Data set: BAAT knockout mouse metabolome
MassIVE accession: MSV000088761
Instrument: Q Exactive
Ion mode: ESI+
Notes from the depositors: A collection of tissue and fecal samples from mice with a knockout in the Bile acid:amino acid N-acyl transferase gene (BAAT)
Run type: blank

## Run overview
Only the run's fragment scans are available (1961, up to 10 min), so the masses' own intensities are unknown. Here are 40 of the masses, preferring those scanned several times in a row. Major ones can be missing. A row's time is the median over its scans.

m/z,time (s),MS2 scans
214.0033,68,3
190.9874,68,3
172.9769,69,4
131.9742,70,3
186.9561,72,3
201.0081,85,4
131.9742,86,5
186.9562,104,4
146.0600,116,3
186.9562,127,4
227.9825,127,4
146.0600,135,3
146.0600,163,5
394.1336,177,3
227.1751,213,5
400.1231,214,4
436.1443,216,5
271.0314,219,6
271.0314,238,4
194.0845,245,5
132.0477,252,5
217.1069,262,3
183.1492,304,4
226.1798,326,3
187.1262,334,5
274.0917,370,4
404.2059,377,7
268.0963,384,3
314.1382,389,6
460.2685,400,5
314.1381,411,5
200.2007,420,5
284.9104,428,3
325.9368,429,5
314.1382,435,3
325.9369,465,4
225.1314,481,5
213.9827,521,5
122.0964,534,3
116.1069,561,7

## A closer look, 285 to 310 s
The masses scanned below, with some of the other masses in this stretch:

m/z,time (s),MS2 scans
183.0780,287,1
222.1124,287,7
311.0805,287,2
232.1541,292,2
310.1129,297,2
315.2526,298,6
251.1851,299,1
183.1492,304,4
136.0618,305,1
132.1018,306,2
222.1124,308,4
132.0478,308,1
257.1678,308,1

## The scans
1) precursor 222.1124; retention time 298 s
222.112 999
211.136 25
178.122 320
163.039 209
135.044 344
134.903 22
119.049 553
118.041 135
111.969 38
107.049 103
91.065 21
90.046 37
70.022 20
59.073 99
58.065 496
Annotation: Composition C12H16NO3+; not identified further.
Annotated peaks: 58.065 C3H8N+ | 107.049 C7H7O+ | 118.041 C8H6O+• | 119.049 C8H7O+ | 135.044 C8H7O2+ loss of C4H9NO | 163.039 C9H7O3+ loss of C3H9N | 178.122 C11H16NO+ loss of CO2 | 222.112 C12H16NO3+ (precursor)

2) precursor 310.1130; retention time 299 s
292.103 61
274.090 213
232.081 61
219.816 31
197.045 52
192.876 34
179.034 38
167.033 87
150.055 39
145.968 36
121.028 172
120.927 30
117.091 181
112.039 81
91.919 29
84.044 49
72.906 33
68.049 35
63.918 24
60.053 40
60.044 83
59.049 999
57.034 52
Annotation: Composition C11H20NO9+; not identified further. Likely class: Organooxygen compounds.
Annotated peaks: 57.034 C3H5O+ | 59.049 C3H7O+ | 60.044 C2H6NO+ | 84.044 C4H6NO+ | 112.039 C5H6NO2+ | 117.091 C6H13O2+ | 121.028 C7H5O2+ | 167.033 C8H7O4+ | 197.045 C9H9O5+ | 232.081 C9H14NO6+ loss of C2H6O3 | 292.103 C11H18NO8+ loss of H2O

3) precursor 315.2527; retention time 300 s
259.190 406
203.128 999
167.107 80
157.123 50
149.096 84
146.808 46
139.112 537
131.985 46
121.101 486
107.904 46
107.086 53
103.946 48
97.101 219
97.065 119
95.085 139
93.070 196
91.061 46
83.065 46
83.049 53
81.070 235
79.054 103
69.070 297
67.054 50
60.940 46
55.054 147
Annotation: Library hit: Dibutyl sebacate; C18H34O4; [M+H]+; CCCCOC(=O)CCCCCCCCC(=O)OCCCC. Class: Fatty Acyls.
Annotated peaks: 55.054 C4H7+ | 67.054 C5H7+ | 69.070 C5H9+ | 79.054 C6H7+ | 81.070 C6H9+ | 83.049 C5H7O+ | 93.070 C7H9+ | 95.085 C7H11+ | 97.065 C6H9O+ | 97.101 C7H13+ | 107.086 C8H11+ | 121.101 C9H13+ | 139.112 C9H15O+ | 149.096 C10H13O+ | 157.123 C9H17O2+ (*CCCCC(=O)OCCCC) | 167.107 C10H15O2+ | 203.128 C10H19O4+ | 259.190 C14H27O4+ (*OC(=O)CCCCCCCCC(=O)OCCCC)

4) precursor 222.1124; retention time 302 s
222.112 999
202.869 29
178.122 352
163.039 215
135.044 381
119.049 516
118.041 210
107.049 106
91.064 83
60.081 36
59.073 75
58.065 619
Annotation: Composition C12H16NO3+; not identified further.
Annotated peaks: 58.065 C3H8N+ | 60.081 C3H10N+ | 107.049 C7H7O+ | 118.041 C8H6O+• | 119.049 C8H7O+ | 135.044 C8H7O2+ loss of C4H9NO | 163.039 C9H7O3+ loss of C3H9N | 178.122 C11H16NO+ loss of CO2 | 222.112 C12H16NO3+ (precursor)

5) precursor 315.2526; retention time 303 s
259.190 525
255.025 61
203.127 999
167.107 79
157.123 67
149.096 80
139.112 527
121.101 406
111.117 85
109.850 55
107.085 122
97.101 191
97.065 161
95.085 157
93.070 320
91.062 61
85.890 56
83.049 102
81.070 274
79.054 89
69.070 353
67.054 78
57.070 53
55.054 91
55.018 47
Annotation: Level 2: Dibutyl sebacate | C18H34O4 | [M+H]+ | CCCCOC(=O)CCCCCCCCC(=O)OCCCC. Belongs to Lipids and lipid-like molecules > Fatty Acyls.
Annotated peaks: 55.018 C3H3O+ | 55.054 C4H7+ | 57.070 C4H9+ (*CCCC) | 67.054 C5H7+ | 69.070 C5H9+ | 79.054 C6H7+ | 81.070 C6H9+ | 83.049 C5H7O+ | 93.070 C7H9+ | 95.085 C7H11+ | 97.065 C6H9O+ | 97.101 C7H13+ | 107.085 C8H11+ | 111.117 C8H15+ | 121.101 C9H13+ | 139.112 C9H15O+ | 149.096 C10H13O+ | 167.107 C10H15O2+ | 203.127 C10H19O4+ | 259.190 C14H27O4+ (*OC(=O)CCCCCCCCC(=O)OCCCC)

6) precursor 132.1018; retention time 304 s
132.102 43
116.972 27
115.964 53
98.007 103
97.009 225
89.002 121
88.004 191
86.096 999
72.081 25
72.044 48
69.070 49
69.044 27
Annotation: Ion C6H14NO2+, likely [M+H]+ of C6H13NO2; structure open. Likely class: Carboxylic acids and derivatives.
Structure candidates for C6H13NO2 [M+H]+, most likely first: Leucine, CC(C)CC(N)C(=O)O (0.13) | Isoleucine, CCC(C)C(N)C(=O)O (0.06) | Norleucine, CCCCC(N)C(=O)O (0.04) | something else (0.77)
Annotated peaks: 69.070 C5H9+ loss of CH5NO2 | 72.044 C3H6NO+ loss of C3H8O | 86.096 C5H12N+ loss of CH2O2 | 132.102 C6H14NO2+ (precursor)

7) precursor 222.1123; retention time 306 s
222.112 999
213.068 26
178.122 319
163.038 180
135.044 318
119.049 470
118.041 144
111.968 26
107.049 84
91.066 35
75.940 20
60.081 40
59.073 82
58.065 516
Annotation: Composition C12H16NO3+; not identified further.
Annotated peaks: 58.065 C3H8N+ | 60.081 C3H10N+ | 107.049 C7H7O+ | 118.041 C8H6O+• | 119.049 C8H7O+ | 135.044 C8H7O2+ loss of C4H9NO | 163.038 C9H7O3+ loss of C3H9N | 178.122 C11H16NO+ loss of CO2 | 222.112 C12H16NO3+ (precursor)

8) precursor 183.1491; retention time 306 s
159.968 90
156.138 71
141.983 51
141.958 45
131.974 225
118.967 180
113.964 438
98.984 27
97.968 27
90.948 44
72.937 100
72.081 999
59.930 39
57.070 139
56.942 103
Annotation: Ion C10H19N2O+, likely [M+H]+ of C10H18N2O; structure open.
Annotated peaks: 57.070 C4H9+ | 72.081 C4H10N+ | 156.138 C9H18NO+ loss of HCN

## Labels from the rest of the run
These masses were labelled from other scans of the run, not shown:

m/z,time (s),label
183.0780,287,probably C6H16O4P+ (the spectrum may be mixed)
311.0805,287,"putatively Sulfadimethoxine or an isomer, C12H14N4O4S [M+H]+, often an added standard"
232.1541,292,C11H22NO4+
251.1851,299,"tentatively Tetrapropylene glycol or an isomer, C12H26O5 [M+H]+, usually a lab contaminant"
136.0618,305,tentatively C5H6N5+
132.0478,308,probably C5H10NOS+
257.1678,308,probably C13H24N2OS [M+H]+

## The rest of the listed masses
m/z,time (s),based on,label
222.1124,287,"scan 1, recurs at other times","C12H16NO3+ (perhaps background, or a peak's tail)"
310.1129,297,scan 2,C11H20NO9+
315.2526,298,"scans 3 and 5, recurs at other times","putatively Dibutyl sebacate, C18H34O4 [M+H]+, usually a lab contaminant (perhaps background, or a peak's tail)"
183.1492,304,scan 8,probably C10H18N2O [M+H]+
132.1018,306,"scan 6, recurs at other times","probably C6H13NO2 [M+H]+ (perhaps background, or a peak's tail)"
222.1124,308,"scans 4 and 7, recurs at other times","C12H16NO3+ (perhaps background, or a peak's tail)"